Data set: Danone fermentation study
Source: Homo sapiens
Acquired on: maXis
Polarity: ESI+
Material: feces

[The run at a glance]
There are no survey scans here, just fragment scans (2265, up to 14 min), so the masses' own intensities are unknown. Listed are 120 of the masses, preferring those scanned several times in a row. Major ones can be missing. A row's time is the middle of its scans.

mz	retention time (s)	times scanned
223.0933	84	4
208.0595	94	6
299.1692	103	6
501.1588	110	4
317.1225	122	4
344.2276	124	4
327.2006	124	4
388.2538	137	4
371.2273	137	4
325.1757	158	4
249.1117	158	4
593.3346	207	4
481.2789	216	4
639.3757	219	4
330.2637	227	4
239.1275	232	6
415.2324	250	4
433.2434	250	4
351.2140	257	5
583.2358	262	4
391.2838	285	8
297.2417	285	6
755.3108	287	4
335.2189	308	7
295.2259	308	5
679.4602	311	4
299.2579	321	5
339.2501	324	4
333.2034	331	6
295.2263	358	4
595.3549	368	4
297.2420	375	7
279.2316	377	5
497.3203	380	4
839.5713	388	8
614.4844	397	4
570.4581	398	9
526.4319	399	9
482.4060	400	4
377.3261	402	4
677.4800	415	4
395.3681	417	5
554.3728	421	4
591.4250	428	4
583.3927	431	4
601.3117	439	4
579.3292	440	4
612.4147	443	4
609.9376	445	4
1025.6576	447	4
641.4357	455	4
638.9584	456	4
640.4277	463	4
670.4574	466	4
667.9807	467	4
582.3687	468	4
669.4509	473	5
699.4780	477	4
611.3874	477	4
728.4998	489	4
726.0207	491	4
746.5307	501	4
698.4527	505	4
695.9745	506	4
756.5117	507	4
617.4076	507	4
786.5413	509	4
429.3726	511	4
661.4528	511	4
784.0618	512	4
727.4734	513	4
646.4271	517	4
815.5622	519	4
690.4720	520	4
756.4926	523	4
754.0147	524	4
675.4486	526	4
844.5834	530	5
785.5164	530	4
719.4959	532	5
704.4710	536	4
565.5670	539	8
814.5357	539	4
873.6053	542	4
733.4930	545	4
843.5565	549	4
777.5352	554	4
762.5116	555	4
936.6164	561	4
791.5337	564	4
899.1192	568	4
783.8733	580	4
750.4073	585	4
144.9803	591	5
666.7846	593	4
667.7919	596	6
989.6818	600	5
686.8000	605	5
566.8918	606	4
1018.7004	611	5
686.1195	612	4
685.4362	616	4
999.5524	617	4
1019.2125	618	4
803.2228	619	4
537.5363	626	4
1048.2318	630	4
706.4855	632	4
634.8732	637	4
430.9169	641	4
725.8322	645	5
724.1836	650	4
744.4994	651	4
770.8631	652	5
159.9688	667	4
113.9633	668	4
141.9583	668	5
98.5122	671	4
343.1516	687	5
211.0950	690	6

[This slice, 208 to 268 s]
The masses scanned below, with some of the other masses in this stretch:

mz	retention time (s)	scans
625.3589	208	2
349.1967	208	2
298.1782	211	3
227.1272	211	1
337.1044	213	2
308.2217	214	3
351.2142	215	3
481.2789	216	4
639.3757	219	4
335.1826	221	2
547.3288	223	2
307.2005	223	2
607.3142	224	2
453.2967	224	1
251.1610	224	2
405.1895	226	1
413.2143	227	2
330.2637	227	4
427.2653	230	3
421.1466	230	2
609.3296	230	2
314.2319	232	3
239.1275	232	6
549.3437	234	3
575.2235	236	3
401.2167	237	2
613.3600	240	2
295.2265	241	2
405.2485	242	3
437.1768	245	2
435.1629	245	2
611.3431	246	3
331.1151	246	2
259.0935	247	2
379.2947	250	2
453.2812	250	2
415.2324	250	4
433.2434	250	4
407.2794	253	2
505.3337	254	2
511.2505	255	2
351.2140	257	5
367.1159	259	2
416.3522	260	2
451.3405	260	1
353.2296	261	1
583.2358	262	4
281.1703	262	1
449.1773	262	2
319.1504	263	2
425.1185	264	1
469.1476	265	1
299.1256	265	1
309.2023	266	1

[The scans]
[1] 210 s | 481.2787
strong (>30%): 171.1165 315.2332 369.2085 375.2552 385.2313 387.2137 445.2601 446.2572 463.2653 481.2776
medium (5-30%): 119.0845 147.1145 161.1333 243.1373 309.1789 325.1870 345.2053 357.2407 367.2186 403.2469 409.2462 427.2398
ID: Ion formula probably C26H41O8+. A better scan would help confirm this.

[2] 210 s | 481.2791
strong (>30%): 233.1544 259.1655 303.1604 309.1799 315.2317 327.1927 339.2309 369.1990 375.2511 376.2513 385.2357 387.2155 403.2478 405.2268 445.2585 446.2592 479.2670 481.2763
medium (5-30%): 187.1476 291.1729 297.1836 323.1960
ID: Likely formula C26H40O8 ([M+H]+, ion C26H41O8+).
Fragment ions:
  187.1476: C14H19+
  233.1544: C15H21O2+
  303.1604: C18H23O4+
  315.2317: C21H31O2+
  339.2309: C23H31O2+
  375.2511: C23H35O4+
  385.2357: C24H33O4+
  387.2155: C23H31O5+
  403.2478: C24H35O5+ (C2H6O3 lost)
  405.2268: C23H33O6+ (C3H8O2 lost)
  445.2585: C26H37O6+ (2 H2O lost)
  481.2763: C26H41O8+ precursor

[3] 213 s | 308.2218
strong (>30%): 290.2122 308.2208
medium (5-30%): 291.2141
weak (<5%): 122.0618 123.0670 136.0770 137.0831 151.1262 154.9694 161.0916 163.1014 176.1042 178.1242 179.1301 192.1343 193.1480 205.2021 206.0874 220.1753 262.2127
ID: Likely formula C18H29NO3 ([M+H]+, ion C18H30NO3+). A better scan would help confirm this.
Structure candidates for C18H29NO3 [M+H]+, most likely first:
  O=C(O)CC1(CN2CC3(CCCCC3)CC2=O)CCCCC1, p=0.34
  other, p=0.66
Fragment ions:
  179.1301: C11H17NO+•
  290.2122: C18H28NO2+ (H2O lost)
  308.2208: C18H30NO3+ precursor

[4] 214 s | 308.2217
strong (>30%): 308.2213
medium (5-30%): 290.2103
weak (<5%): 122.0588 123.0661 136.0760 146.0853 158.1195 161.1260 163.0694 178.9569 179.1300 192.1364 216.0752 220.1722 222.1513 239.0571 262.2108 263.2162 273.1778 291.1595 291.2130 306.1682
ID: Likely formula C18H29NO3 ([M+H]+, ion C18H30NO3+). A better scan would help confirm this.
Structure candidates for C18H29NO3 [M+H]+, most likely first:
  O=C(O)CC1(CN2CC3(CCCCC3)CC2=O)CCCCC1, p=0.34
  other, p=0.66
Fragment ions:
  136.0760: C8H10NO+
  179.1300: C11H17NO+•
  290.2103: C18H28NO2+ (H2O lost)
  308.2213: C18H30NO3+ precursor

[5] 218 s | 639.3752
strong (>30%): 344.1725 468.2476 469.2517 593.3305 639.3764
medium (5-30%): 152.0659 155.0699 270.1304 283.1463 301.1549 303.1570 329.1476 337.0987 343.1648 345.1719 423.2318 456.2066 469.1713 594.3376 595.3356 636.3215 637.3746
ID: Likely formula C35H50N4O7 ([M+H]+, ion C35H51N4O7+). Class: Tetrapyrroles and derivatives.
Fragment ions:
  152.0659: C3H10N3O4+
  155.0699: C8H11O3+
  270.1304: C8H20N3O7+
  283.1463: C22H19+
  301.1549: C17H21N2O3+
  329.1476: C18H21N2O4+
  337.0987: C22H13N2O2+
  343.1648: C19H23N2O4+
  344.1725: C19H24N2O4+•
  468.2476: C26H34N3O5+
  469.1713: C23H25N4O7+
  593.3305: C33H45N4O6+ (C2H6O lost)
  594.3376: C33H46N4O6+•
  639.3764: C35H51N4O7+ precursor

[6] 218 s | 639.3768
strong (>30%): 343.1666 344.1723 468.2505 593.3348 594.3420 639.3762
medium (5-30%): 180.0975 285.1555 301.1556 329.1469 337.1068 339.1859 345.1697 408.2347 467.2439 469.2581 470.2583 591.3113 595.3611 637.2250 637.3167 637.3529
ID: Likely formula C35H50N4O7 ([M+H]+, ion C35H51N4O7+). Class: Tetrapyrroles and derivatives.
Fragment ions:
  180.0975: C5H14N3O4+
  285.1555: C12H21N4O4+
  301.1556: C17H21N2O3+
  343.1666: C19H23N2O4+
  344.1723: C19H24N2O4+•
  467.2439: C28H35O6+
  468.2505: C26H34N3O5+
  469.2581: C28H37O6+
  593.3348: C33H45N4O6+ (C2H6O lost)
  639.3762: C35H51N4O7+ precursor

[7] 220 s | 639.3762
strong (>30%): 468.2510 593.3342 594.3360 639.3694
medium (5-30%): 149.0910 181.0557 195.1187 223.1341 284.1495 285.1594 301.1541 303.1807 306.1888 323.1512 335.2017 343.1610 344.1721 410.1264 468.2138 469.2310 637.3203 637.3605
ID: Losses from the precursor: C2H6O to 593.3342. By mass alone: 149.0910 C5H13N2O3+.

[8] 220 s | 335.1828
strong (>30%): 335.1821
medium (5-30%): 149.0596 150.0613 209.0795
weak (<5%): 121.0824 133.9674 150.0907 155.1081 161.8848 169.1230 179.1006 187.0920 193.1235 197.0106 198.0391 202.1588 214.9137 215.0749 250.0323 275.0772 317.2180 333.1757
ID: Ion formula probably C17H28NaO5+. Another ion of the same compound would help confirm this.

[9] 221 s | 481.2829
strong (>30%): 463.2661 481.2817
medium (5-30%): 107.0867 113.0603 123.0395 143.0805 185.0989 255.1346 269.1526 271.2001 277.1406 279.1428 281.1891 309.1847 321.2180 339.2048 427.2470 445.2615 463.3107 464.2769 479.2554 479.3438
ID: Losses from the precursor: 2 H2O to 445.2615. By mass alone: 143.0805 C6H11N2O2+, 113.0603 C6H9O2+.

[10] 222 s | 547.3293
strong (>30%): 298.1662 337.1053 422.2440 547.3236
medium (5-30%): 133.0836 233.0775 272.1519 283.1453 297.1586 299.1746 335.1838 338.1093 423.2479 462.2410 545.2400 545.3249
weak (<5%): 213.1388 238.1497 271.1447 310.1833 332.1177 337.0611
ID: Ion formula probably C32H43N4O4+. A better scan would help confirm this.
Fragment ions:
  213.1388: C14H17N2+
  271.1447: C16H19N2O2+
  272.1519: C16H20N2O2+•
  283.1453: C17H19N2O2+
  297.1586: C18H21N2O2+
  298.1662: C18H22N2O2+•
  299.1746: C18H23N2O2+
  335.1838: C17H25N3O4+•
  337.1053: C18H15N3O4+•
  422.2440: C25H32N3O3+
  547.3236: C32H43N4O4+ precursor

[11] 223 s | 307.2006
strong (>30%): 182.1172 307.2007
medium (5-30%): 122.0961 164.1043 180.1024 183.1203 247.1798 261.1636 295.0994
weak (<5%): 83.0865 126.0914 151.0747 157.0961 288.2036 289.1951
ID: Likely formula C17H26N2O3 ([M+H]+, ion C17H27N2O3+).
Fragment ions:
  122.0961: C8H12N+
  126.0914: C7H12NO+
  151.0747: C9H11O2+
  157.0961: C7H13N2O2+
  180.1024: C10H14NO2+
  182.1172: C10H16NO2+
  247.1798: C15H23N2O+ (C2H4O2 lost)
  307.2007: C17H27N2O3+ precursor

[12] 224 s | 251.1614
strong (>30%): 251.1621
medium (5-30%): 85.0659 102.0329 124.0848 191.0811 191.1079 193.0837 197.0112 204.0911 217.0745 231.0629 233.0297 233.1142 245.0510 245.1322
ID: Ion formula probably C13H24NaO3+. A better scan would help confirm this.

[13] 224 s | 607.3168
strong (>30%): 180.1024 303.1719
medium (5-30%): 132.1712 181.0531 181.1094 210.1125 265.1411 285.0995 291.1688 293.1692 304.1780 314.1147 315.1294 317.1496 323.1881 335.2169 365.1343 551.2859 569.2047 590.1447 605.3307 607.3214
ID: No annotation.

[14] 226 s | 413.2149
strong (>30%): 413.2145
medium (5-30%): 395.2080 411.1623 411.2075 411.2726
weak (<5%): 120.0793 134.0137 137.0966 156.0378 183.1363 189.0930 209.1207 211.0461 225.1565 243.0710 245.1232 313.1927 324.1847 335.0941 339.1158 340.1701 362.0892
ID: By mass alone: 137.0966 C9H13O+.

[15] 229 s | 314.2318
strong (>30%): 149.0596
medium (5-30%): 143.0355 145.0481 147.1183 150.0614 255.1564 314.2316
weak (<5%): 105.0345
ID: Formula candidates: C17H32NO4+, score 0.17.

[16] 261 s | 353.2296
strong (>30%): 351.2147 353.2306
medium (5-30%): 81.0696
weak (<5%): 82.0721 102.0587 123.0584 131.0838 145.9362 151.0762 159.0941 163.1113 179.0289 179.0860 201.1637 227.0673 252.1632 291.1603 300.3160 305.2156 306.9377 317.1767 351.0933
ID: Ion formula probably C18H34NaO5+.

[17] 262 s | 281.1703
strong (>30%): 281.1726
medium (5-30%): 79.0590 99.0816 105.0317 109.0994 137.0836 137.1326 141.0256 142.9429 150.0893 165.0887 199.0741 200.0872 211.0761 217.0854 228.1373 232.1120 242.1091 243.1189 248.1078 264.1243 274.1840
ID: Ion formula probably C14H26NaO4+. A better scan would help confirm this.

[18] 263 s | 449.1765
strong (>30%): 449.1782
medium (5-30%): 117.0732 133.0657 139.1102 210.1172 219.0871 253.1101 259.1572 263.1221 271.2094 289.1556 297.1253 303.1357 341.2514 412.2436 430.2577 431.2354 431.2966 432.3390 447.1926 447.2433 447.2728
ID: Ion formula probably C21H30NaO9+. A better scan would help confirm this.

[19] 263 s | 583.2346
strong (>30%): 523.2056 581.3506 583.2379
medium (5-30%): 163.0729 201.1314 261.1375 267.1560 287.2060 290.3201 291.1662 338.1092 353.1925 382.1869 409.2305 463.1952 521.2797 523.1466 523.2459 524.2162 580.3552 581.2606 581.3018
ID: Ion formula probably C26H40NaO13+. A better scan would help confirm this.

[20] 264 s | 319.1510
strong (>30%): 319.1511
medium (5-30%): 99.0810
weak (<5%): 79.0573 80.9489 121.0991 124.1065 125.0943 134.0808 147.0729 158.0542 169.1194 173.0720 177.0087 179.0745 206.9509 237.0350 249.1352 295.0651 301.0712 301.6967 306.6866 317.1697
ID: Ion formula probably C16H24NaO5+.

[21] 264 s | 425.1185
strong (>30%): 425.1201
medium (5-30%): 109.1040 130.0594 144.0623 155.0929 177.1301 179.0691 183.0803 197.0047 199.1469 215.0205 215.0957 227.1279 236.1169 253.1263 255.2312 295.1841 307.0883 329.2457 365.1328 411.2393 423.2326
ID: Ion formula probably C21H22NaO8+. A better scan would help confirm this.

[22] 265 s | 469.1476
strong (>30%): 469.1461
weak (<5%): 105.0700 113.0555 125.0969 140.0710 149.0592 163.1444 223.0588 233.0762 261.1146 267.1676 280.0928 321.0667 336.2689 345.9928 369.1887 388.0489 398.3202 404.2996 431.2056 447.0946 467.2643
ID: Ion formula C23H26NaO9+; adduct and structure open. A better scan would help confirm this.

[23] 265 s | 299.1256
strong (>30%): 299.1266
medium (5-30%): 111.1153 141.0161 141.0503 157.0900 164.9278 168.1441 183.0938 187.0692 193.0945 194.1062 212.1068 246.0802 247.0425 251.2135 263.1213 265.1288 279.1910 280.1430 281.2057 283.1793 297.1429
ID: Ion formula probably C16H20NaO4+. Another ion of the same compound would help confirm this.

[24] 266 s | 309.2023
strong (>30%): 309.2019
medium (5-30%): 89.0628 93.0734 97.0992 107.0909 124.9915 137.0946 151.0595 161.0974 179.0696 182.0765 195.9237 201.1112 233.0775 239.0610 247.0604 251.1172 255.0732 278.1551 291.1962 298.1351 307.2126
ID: No annotation.

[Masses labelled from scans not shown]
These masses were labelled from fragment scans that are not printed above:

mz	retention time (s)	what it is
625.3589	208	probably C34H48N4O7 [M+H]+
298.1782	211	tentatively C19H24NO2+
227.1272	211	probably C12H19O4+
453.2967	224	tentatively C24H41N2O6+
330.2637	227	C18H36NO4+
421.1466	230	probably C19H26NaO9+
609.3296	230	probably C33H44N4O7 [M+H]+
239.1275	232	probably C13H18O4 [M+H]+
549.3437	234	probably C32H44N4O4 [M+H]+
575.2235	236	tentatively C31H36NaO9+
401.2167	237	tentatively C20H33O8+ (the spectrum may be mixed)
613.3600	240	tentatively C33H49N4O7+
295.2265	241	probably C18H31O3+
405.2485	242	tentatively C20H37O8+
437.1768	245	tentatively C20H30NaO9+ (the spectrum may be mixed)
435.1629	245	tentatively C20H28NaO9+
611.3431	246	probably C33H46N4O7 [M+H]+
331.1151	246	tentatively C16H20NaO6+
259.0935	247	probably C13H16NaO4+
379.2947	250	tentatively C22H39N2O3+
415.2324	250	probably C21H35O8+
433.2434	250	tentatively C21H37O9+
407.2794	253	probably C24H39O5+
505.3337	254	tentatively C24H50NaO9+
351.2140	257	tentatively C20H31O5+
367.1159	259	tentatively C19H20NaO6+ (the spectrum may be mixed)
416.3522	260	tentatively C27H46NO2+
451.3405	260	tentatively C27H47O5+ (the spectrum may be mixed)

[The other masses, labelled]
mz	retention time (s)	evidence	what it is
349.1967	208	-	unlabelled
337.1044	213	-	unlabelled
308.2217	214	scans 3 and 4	probably C18H29NO3 [M+H]+
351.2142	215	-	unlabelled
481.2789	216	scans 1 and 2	probably C26H40O8 [M+H]+
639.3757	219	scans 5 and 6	probably C35H50N4O7 [M+H]+
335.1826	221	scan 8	tentatively C17H28NaO5+
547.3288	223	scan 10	tentatively C32H43N4O4+
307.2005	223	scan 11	probably C17H26N2O3 [M+H]+
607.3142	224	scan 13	unlabelled
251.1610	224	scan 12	tentatively C13H24NaO3+
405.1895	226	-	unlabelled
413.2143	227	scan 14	unlabelled
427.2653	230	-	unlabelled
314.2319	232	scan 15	unlabelled
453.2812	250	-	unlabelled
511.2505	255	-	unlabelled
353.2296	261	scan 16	tentatively C18H34NaO5+
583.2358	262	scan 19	tentatively C26H40NaO13+
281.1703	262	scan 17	tentatively C14H26NaO4+
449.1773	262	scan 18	tentatively C21H30NaO9+
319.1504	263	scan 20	tentatively C16H24NaO5+
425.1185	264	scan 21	tentatively C21H22NaO8+
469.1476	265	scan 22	probably C23H26NaO9+
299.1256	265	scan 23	tentatively C16H20NaO4+
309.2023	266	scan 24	unlabelled